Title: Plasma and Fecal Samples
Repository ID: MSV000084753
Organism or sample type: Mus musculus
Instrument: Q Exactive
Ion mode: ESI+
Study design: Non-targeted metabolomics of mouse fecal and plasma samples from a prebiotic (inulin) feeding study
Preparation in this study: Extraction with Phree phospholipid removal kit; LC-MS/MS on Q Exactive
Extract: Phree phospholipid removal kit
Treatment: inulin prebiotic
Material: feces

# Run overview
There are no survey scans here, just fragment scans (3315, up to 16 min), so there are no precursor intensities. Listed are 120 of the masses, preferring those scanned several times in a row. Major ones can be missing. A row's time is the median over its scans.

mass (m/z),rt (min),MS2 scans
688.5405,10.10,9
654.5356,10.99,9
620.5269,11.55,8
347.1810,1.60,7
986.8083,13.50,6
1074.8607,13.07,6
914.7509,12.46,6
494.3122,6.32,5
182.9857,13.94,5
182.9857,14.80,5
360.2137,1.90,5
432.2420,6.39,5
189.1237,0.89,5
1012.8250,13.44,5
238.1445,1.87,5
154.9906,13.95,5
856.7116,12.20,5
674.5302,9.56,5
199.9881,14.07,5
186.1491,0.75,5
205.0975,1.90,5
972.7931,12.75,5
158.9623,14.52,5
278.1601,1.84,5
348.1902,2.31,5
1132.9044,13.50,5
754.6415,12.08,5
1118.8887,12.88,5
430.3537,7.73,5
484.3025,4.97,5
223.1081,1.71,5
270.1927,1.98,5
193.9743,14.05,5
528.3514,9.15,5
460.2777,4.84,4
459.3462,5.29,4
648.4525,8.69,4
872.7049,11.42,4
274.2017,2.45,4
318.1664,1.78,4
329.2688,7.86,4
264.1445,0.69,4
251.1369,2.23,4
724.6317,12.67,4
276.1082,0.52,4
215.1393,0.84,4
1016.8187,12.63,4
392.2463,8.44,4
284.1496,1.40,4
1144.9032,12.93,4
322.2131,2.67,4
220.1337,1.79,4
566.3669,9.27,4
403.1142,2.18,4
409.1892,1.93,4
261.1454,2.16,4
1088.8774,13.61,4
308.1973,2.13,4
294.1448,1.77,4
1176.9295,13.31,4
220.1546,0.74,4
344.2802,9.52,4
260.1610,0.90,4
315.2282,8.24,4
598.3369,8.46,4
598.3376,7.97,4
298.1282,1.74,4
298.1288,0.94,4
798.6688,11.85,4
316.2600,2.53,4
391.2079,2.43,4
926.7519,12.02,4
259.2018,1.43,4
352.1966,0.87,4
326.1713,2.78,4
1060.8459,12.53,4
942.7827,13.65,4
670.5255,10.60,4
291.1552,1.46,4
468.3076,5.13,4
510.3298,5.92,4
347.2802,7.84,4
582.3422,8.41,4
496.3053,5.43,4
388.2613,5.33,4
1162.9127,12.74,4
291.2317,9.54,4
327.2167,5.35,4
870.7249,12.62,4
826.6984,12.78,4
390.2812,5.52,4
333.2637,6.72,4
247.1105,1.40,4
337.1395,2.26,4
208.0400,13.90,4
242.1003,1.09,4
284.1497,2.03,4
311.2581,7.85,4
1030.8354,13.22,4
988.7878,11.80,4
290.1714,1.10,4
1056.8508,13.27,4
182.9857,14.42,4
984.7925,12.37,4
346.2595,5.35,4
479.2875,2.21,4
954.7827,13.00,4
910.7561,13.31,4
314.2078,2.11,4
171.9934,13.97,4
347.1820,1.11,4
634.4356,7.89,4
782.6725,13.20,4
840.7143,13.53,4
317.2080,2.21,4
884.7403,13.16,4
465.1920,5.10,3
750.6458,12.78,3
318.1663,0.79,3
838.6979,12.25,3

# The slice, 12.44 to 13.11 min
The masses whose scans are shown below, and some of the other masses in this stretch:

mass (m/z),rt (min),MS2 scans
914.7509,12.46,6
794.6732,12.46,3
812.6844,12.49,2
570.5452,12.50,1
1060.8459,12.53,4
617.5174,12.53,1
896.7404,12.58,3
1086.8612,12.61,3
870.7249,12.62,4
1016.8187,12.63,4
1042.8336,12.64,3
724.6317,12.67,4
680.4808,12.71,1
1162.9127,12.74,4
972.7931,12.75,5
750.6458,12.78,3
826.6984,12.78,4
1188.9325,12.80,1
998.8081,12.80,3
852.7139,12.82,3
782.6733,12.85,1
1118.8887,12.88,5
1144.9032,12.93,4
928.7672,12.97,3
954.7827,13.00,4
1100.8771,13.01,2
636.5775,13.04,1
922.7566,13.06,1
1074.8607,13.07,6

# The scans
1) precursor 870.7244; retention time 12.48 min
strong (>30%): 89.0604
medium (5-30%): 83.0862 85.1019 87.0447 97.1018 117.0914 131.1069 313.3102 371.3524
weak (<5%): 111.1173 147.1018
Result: Best ion formula, uncertain: C47H100NO12+.
Peak formulas, by exact mass:
- 83.0862 C6H11+
- 85.1019 C6H13+
- 87.0447 C4H7O2+
- 97.1018 C7H13+
- 111.1173 C8H15+
- 117.0914 C6H13O2+
- 131.1069 C7H15O2+
- 147.1018 C7H15O3+
- 313.3102 C20H41O2+
- 371.3524 C23H47O3+

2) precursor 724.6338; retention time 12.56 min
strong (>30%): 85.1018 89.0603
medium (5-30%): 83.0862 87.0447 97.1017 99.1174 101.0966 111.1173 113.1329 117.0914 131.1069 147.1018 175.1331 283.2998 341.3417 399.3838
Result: Best ion formula, uncertain: C40H86NO9+. This scan alone may not settle the call.
Peak formulas, by exact mass:
- 83.0862 C6H11+
- 85.1018 C6H13+
- 87.0447 C4H7O2+
- 97.1017 C7H13+
- 99.1174 C7H15+
- 101.0966 C6H13O+
- 111.1173 C8H15+
- 113.1329 C8H17+
- 117.0914 C6H13O2+
- 131.1069 C7H15O2+
- 147.1018 C7H15O3+
- 175.1331 C9H19O3+
- 283.2998 C19H39O+
- 341.3417 C22H45O2+
Structure candidates for C40H82O9 [M+NH4]+, most likely first:
- CCCCCCCCCCCCCCCCOCC(C)OCC(C)OCC(C)OCC(C)OCC(C)OCC(C)OCC(C)OCC(C)O (in silico) (0.12)
- other (0.88)

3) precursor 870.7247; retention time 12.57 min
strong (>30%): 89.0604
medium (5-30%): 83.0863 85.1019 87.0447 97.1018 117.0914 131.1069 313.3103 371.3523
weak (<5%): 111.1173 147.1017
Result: Best ion formula, uncertain: C47H100NO12+.
Peak formulas, by exact mass:
- 83.0863 C6H11+
- 85.1019 C6H13+
- 87.0447 C4H7O2+
- 97.1018 C7H13+
- 111.1173 C8H15+
- 117.0914 C6H13O2+
- 131.1069 C7H15O2+
- 147.1017 C7H15O3+
- 313.3103 C20H41O2+
- 371.3523 C23H47O3+

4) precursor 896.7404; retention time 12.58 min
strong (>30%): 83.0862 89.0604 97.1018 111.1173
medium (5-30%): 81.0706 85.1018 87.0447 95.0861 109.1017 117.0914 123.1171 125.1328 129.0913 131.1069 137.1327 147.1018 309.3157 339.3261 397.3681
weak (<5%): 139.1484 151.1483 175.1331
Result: Best ion formula, uncertain: C49H102NO12+.
Peak formulas, by exact mass:
- 81.0706 C6H9+
- 83.0862 C6H11+
- 85.1018 C6H13+
- 87.0447 C4H7O2+
- 95.0861 C7H11+
- 97.1018 C7H13+
- 109.1017 C8H13+
- 111.1173 C8H15+
- 117.0914 C6H13O2+
- 123.1171 C9H15+
- 125.1328 C9H17+
- 129.0913 C7H13O2+
- 131.1069 C7H15O2+
- 137.1327 C10H17+
- 139.1484 C10H19+
- 147.1018 C7H15O3+
- 151.1483 C11H19+
- 175.1331 C9H19O3+
- 309.3157 C21H41O+
- 339.3261 C22H43O2+
- 397.3681 C25H49O3+
Structure candidates for C49H98O12 [M+NH4]+, most likely first:
- CCCCCCCCC=CCCCCCCCCOCC(C)OCC(C)OCC(C)OCC(C)OCC(C)OCC(C)OCC(C)OCC(C)OCC(C)OCCOCCO (in silico) (0.10)
- other (0.90)

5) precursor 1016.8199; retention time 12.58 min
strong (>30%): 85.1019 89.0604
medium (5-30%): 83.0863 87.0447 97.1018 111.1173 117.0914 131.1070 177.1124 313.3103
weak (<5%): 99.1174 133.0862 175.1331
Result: Low-mass fragments fit 131.1070 C7H15O2+, 117.0914 C6H13O2+, 111.1173 C8H15+, 97.1018 C7H13+, 89.0604 C4H9O2+, 87.0447 C4H7O2+, 85.1019 C6H13+, 83.0863 C6H11+. Commonly read as 89.0604 (polyethylene glycol unit), though other structures fit.

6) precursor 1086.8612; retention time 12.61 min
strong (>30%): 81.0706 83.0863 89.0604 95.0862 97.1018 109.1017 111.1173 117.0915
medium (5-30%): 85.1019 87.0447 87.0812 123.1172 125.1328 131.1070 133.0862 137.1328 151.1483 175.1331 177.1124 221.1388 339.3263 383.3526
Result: Best ion formula, uncertain: C58H120NO16+. This ion alone may not settle the call.
Peak formulas, by exact mass:
- 81.0706 C6H9+
- 83.0863 C6H11+
- 85.1019 C6H13+
- 87.0447 C4H7O2+
- 87.0812 C5H11O+
- 95.0862 C7H11+
- 97.1018 C7H13+
- 109.1017 C8H13+
- 111.1173 C8H15+
- 117.0915 C6H13O2+
- 123.1172 C9H15+
- 125.1328 C9H17+
- 131.1070 C7H15O2+
- 137.1328 C10H17+
- 151.1483 C11H19+
- 175.1331 C9H19O3+
- 339.3263 C22H43O2+
- 383.3526 C24H47O3+

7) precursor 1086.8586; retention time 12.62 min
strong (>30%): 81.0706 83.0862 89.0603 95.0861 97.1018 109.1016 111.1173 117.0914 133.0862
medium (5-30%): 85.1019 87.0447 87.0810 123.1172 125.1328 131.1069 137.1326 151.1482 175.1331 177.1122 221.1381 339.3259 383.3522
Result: Best ion formula, uncertain: C58H120NO16+. This ion alone may not settle the call.
Peak formulas, by exact mass:
- 81.0706 C6H9+
- 83.0862 C6H11+
- 85.1019 C6H13+
- 87.0447 C4H7O2+
- 87.0810 C5H11O+
- 95.0861 C7H11+
- 97.1018 C7H13+
- 109.1016 C8H13+
- 111.1173 C8H15+
- 117.0914 C6H13O2+
- 123.1172 C9H15+
- 125.1328 C9H17+
- 131.1069 C7H15O2+
- 137.1326 C10H17+
- 151.1482 C11H19+
- 175.1331 C9H19O3+
- 339.3259 C22H43O2+
- 383.3522 C24H47O3+

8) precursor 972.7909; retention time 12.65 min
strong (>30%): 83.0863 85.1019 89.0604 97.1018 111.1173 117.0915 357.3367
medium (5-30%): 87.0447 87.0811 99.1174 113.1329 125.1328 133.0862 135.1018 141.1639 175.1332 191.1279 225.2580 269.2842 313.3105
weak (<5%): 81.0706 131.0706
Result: Low-mass fragments fit 141.1639 C10H21+, 135.1018 C6H15O3+, 133.0862 C6H13O3+, 125.1328 C9H17+, 117.0915 C6H13O2+, 113.1329 C8H17+, 111.1173 C8H15+, 99.1174 C7H15+, 97.1018 C7H13+, 89.0604 C4H9O2+, 87.0811 C5H11O+, 87.0447 C4H7O2+, 85.1019 C6H13+, 83.0863 C6H11+. Commonly read as 133.0862 (polyethylene glycol unit), 89.0604 (polyethylene glycol unit), though other structures fit.

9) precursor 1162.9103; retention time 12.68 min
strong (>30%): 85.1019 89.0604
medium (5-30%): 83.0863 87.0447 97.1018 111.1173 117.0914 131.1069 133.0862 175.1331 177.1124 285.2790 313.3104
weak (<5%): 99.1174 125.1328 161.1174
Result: Low-mass fragments fit 133.0862 C6H13O3+, 131.1069 C7H15O2+, 117.0914 C6H13O2+, 111.1173 C8H15+, 97.1018 C7H13+, 89.0604 C4H9O2+, 87.0447 C4H7O2+, 85.1019 C6H13+, 83.0863 C6H11+. Commonly read as 89.0604 (polyethylene glycol unit), though other structures fit.

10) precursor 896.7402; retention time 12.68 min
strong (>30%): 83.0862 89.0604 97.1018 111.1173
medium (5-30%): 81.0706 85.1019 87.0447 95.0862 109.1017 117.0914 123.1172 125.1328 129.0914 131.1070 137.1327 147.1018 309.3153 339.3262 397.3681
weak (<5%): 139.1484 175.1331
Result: Best ion formula, uncertain: C49H102NO12+.
Peak formulas, by exact mass:
- 81.0706 C6H9+
- 83.0862 C6H11+
- 85.1019 C6H13+
- 87.0447 C4H7O2+
- 95.0862 C7H11+
- 97.1018 C7H13+
- 109.1017 C8H13+
- 111.1173 C8H15+
- 117.0914 C6H13O2+
- 123.1172 C9H15+
- 125.1328 C9H17+
- 129.0914 C7H13O2+
- 131.1070 C7H15O2+
- 137.1327 C10H17+
- 139.1484 C10H19+
- 147.1018 C7H15O3+
- 175.1331 C9H19O3+
- 309.3153 C21H41O+
- 339.3262 C22H43O2+
- 397.3681 C25H49O3+
Structure candidates for C49H98O12 [M+NH4]+, most likely first:
- CCCCCCCCC=CCCCCCCCCOCC(C)OCC(C)OCC(C)OCC(C)OCC(C)OCC(C)OCC(C)OCC(C)OCC(C)OCCOCCO (in silico) (0.10)
- other (0.90)

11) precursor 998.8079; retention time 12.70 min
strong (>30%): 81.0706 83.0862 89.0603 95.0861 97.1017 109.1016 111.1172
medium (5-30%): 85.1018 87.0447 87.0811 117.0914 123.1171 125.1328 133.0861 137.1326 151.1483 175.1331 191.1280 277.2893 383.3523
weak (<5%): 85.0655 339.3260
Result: Low-mass fragments fit 151.1483 C11H19+, 137.1326 C10H17+, 133.0861 C6H13O3+, 125.1328 C9H17+, 123.1171 C9H15+, 117.0914 C6H13O2+, 111.1172 C8H15+, 109.1016 C8H13+, 97.1017 C7H13+, 95.0861 C7H11+, 89.0603 C4H9O2+, 87.0811 C5H11O+, 87.0447 C4H7O2+, 85.1018 C6H13+, 83.0862 C6H11+, 81.0706 C6H9+. Commonly read as 133.0861 (polyethylene glycol unit), 89.0603 (polyethylene glycol unit), though other structures fit.

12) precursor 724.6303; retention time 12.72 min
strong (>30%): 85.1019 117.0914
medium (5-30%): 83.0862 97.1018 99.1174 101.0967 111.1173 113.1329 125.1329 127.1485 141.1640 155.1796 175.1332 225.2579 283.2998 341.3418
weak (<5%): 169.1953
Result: Likely formula C40H82O9 ([M+NH4]+, ion C40H86NO9+).
Peak formulas, by exact mass:
- 83.0862 C6H11+
- 85.1019 C6H13+
- 97.1018 C7H13+
- 99.1174 C7H15+
- 101.0967 C6H13O+
- 111.1173 C8H15+
- 113.1329 C8H17+
- 117.0914 C6H13O2+
- 125.1329 C9H17+
- 127.1485 C9H19+
- 141.1640 C10H21+
- 155.1796 C11H23+
- 169.1953 C12H25+
- 175.1332 C9H19O3+
- 225.2579 C16H33+
- 283.2998 C19H39O+
- 341.3418 C22H45O2+
Structure candidates for C40H82O9 [M+NH4]+, most likely first:
- CCCCCCCCCCCCCCCCOCC(C)OCC(C)OCC(C)OCC(C)OCC(C)OCC(C)OCC(C)OCC(C)O (in silico) (0.22)
- other (0.78)

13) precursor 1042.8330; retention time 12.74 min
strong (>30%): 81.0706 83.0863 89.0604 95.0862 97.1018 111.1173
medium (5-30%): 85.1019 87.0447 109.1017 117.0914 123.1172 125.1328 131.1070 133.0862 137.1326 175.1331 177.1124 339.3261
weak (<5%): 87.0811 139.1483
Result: Best ion formula, uncertain: C56H116NO15+. This ion alone may not settle the call.
Peak formulas, by exact mass:
- 81.0706 C6H9+
- 83.0863 C6H11+
- 85.1019 C6H13+
- 87.0447 C4H7O2+
- 87.0811 C5H11O+
- 95.0862 C7H11+
- 97.1018 C7H13+
- 109.1017 C8H13+
- 111.1173 C8H15+
- 117.0914 C6H13O2+
- 123.1172 C9H15+
- 125.1328 C9H17+
- 131.1070 C7H15O2+
- 137.1326 C10H17+
- 139.1483 C10H19+
- 175.1331 C9H19O3+
- 339.3261 C22H43O2+

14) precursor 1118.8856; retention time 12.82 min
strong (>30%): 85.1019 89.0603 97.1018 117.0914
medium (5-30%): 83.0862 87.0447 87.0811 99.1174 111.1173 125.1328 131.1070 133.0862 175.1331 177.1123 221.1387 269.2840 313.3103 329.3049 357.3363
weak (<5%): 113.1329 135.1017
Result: Low-mass fragments fit 133.0862 C6H13O3+, 131.1070 C7H15O2+, 125.1328 C9H17+, 117.0914 C6H13O2+, 111.1173 C8H15+, 99.1174 C7H15+, 97.1018 C7H13+, 89.0603 C4H9O2+, 87.0811 C5H11O+, 87.0447 C4H7O2+, 85.1019 C6H13+, 83.0862 C6H11+. Commonly read as 133.0862 (polyethylene glycol unit), 89.0603 (polyethylene glycol unit), though other structures fit.

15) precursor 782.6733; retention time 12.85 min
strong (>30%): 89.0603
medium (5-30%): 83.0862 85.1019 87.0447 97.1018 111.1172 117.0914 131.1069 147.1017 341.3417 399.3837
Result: Likely formula C43H88O10 ([M+NH4]+, ion C43H92NO10+). This scan alone may not settle the call.
Peak formulas, by exact mass:
- 83.0862 C6H11+
- 85.1019 C6H13+
- 87.0447 C4H7O2+
- 97.1018 C7H13+
- 111.1172 C8H15+
- 117.0914 C6H13O2+
- 131.1069 C7H15O2+
- 147.1017 C7H15O3+
- 341.3417 C22H45O2+
- 399.3837 C25H51O3+
Structure candidates for C43H88O10 [M+NH4]+, most likely first:
- CCCCCCCCCCCCCCCCOCC(C)OCC(C)OCC(C)OCC(C)OCC(C)OCC(C)OCC(C)OCC(C)OCC(C)O (in silico) (0.13)
- other (0.87)

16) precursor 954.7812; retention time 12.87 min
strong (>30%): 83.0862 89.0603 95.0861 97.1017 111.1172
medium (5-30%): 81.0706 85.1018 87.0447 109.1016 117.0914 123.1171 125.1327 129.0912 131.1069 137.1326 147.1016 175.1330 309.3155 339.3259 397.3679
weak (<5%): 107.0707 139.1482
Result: Low-mass fragments fit 137.1326 C10H17+, 131.1069 C7H15O2+, 129.0912 C7H13O2+, 125.1327 C9H17+, 123.1171 C9H15+, 117.0914 C6H13O2+, 111.1172 C8H15+, 109.1016 C8H13+, 97.1017 C7H13+, 95.0861 C7H11+, 89.0603 C4H9O2+, 87.0447 C4H7O2+, 85.1018 C6H13+, 83.0862 C6H11+, 81.0706 C6H9+. Commonly read as 89.0603 (polyethylene glycol unit), though other structures fit.

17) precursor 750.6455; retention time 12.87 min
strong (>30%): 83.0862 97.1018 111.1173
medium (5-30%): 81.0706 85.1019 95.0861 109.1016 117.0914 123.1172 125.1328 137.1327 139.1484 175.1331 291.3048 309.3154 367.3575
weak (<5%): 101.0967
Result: Best ion formula, uncertain: C42H88NO9+.
Peak formulas, by exact mass:
- 81.0706 C6H9+
- 83.0862 C6H11+
- 85.1019 C6H13+
- 95.0861 C7H11+
- 97.1018 C7H13+
- 101.0967 C6H13O+
- 109.1016 C8H13+
- 111.1173 C8H15+
- 117.0914 C6H13O2+
- 123.1172 C9H15+
- 125.1328 C9H17+
- 137.1327 C10H17+
- 139.1484 C10H19+
- 175.1331 C9H19O3+
- 291.3048 C21H39+
- 309.3154 C21H41O+
- 367.3575 C24H47O2+

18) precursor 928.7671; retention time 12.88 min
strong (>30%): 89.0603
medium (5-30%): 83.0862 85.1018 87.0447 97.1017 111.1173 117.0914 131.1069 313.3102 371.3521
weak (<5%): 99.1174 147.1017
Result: Likely formula C50H102O13 ([M+NH4]+, ion C50H106NO13+).
Peak formulas, by exact mass:
- 83.0862 C6H11+
- 85.1018 C6H13+
- 87.0447 C4H7O2+
- 97.1017 C7H13+
- 99.1174 C7H15+
- 111.1173 C8H15+
- 117.0914 C6H13O2+
- 131.1069 C7H15O2+
- 147.1017 C7H15O3+
- 313.3102 C20H41O2+
- 371.3521 C23H47O3+

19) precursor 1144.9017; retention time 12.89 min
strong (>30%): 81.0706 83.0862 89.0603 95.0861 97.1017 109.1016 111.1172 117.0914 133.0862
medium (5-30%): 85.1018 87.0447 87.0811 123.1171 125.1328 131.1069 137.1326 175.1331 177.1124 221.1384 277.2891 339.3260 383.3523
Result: Low-mass fragments fit 137.1326 C10H17+, 133.0862 C6H13O3+, 131.1069 C7H15O2+, 125.1328 C9H17+, 123.1171 C9H15+, 117.0914 C6H13O2+, 111.1172 C8H15+, 109.1016 C8H13+, 97.1017 C7H13+, 95.0861 C7H11+, 89.0603 C4H9O2+, 87.0811 C5H11O+, 87.0447 C4H7O2+, 85.1018 C6H13+, 83.0862 C6H11+, 81.0706 C6H9+. Commonly read as 133.0862 (polyethylene glycol unit), 89.0603 (polyethylene glycol unit), though other structures fit.

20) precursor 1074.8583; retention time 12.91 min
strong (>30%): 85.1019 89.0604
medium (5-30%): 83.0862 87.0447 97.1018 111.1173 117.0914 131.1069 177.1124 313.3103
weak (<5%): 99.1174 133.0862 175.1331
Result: Low-mass fragments fit 131.1069 C7H15O2+, 117.0914 C6H13O2+, 111.1173 C8H15+, 97.1018 C7H13+, 89.0604 C4H9O2+, 87.0447 C4H7O2+, 85.1019 C6H13+, 83.0862 C6H11+. Commonly read as 89.0604 (polyethylene glycol unit), though other structures fit.

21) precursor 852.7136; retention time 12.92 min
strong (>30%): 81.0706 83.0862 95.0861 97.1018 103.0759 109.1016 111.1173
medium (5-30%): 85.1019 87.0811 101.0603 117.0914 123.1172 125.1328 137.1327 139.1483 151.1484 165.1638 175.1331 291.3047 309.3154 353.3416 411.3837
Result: Low-mass fragments fit 165.1638 C12H21+, 151.1484 C11H19+, 139.1483 C10H19+, 137.1327 C10H17+, 125.1328 C9H17+, 123.1172 C9H15+, 117.0914 C6H13O2+, 111.1173 C8H15+, 109.1016 C8H13+, 103.0759 C5H11O2+, 101.0603 C5H9O2+, 97.1018 C7H13+, 95.0861 C7H11+, 87.0811 C5H11O+, 85.1019 C6H13+, 83.0862 C6H11+, 81.0706 C6H9+.

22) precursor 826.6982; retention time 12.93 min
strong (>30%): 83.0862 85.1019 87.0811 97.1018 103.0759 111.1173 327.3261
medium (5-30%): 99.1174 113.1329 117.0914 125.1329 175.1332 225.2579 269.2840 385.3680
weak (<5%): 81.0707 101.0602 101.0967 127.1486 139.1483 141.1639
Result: Best ion formula, uncertain: C45H96NO11+.
Peak formulas, by exact mass:
- 81.0707 C6H9+
- 83.0862 C6H11+
- 85.1019 C6H13+
- 87.0811 C5H11O+
- 97.1018 C7H13+
- 99.1174 C7H15+
- 101.0602 C5H9O2+
- 101.0967 C6H13O+
- 103.0759 C5H11O2+
- 111.1173 C8H15+
- 113.1329 C8H17+
- 117.0914 C6H13O2+
- 125.1329 C9H17+
- 127.1486 C9H19+
- 139.1483 C10H19+
- 141.1639 C10H21+
- 175.1332 C9H19O3+
- 225.2579 C16H33+
- 269.2840 C18H37O+
- 327.3261 C21H43O2+
- 385.3680 C24H49O3+

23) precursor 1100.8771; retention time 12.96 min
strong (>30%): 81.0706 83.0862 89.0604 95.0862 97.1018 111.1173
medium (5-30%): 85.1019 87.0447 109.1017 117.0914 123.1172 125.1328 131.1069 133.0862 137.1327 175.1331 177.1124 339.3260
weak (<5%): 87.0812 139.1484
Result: Low-mass fragments fit 137.1327 C10H17+, 133.0862 C6H13O3+, 131.1069 C7H15O2+, 125.1328 C9H17+, 123.1172 C9H15+, 117.0914 C6H13O2+, 111.1173 C8H15+, 109.1017 C8H13+, 97.1018 C7H13+, 95.0862 C7H11+, 89.0604 C4H9O2+, 87.0447 C4H7O2+, 85.1019 C6H13+, 83.0862 C6H11+, 81.0706 C6H9+. Commonly read as 89.0604 (polyethylene glycol unit), though other structures fit.

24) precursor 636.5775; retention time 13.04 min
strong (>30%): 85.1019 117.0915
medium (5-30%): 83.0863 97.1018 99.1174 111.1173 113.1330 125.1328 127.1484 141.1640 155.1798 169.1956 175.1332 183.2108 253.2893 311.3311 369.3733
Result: Likely formula C36H74O7 ([M+NH4]+, ion C36H78NO7+).
Peak formulas, by exact mass:
- 83.0863 C6H11+
- 85.1019 C6H13+
- 97.1018 C7H13+
- 99.1174 C7H15+
- 111.1173 C8H15+
- 113.1330 C8H17+
- 117.0915 C6H13O2+
- 125.1328 C9H17+
- 127.1484 C9H19+
- 141.1640 C10H21+
- 155.1798 C11H23+
- 169.1956 C12H25+
- 175.1332 C9H19O3+
- 183.2108 C13H27+
- 253.2893 C18H37+
- 311.3311 C21H43O+
Structure candidates for C36H74O7 [M+NH4]+, most likely first:
- CCCCCCCCCCCCCCCCCCOCC(C)OCC(C)OCC(C)OCC(C)OCC(C)OCC(C)O (in silico) (0.21)
- other (0.79)

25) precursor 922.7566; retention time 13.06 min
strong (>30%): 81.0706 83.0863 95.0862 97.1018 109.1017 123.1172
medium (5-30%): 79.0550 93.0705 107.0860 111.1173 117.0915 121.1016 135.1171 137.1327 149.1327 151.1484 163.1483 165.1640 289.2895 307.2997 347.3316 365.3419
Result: Low-mass fragments fit 165.1640 C12H21+, 163.1483 C12H19+, 151.1484 C11H19+, 149.1327 C11H17+, 137.1327 C10H17+, 135.1171 C10H15+, 123.1172 C9H15+, 121.1016 C9H13+, 117.0915 C6H13O2+, 111.1173 C8H15+, 109.1017 C8H13+, 107.0860 C8H11+, 97.1018 C7H13+, 95.0862 C7H11+, 93.0705 C7H9+, 83.0863 C6H11+, 81.0706 C6H9+, 79.0550 C6H7+.

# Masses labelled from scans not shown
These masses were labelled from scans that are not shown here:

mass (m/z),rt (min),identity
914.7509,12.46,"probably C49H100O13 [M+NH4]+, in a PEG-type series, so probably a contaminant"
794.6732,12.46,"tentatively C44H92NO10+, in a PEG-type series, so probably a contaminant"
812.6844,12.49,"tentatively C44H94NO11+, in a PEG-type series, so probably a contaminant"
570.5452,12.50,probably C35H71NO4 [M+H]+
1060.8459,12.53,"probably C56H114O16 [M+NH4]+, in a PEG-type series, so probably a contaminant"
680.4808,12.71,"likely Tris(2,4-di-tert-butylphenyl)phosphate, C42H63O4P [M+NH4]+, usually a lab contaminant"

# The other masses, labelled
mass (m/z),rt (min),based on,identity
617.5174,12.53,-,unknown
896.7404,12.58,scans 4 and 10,tentatively C49H102NO12+
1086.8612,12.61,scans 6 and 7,"tentatively C58H120NO16+, in a PEG-type series, so probably a contaminant"
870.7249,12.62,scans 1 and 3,"tentatively C47H100NO12+, in a PEG-type series, so probably a contaminant"
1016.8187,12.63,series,"likely a PEG-type polymer or detergent, in a series with steps of C2H4O"
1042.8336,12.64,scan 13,"tentatively C56H116NO15+, in a PEG-type series, so probably a contaminant"
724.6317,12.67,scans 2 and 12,"probably C40H82O9 [M+NH4]+, in a PEG-type series, so probably a contaminant"
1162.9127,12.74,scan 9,unknown
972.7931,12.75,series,"likely a PEG-type polymer or detergent, in a series with steps of C2H4O"
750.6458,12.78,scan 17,"tentatively C42H88NO9+, in a PEG-type series, so probably a contaminant"
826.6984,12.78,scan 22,"tentatively C45H96NO11+, in a PEG-type series, so probably a contaminant"
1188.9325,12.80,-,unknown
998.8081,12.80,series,"likely a PEG-type polymer or detergent, in a series with steps of C2H4O"
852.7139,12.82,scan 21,unknown
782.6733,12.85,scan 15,probably C43H88O10 [M+NH4]+
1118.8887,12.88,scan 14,unknown
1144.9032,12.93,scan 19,unknown
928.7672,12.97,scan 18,"probably C50H102O13 [M+NH4]+, in a PEG-type series, so probably a contaminant"
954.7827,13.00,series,"likely a PEG-type polymer or detergent, in a series with steps of C2H4O"
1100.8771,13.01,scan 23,unknown
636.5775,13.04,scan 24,probably C36H74O7 [M+NH4]+
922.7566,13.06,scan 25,unknown
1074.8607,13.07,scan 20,unknown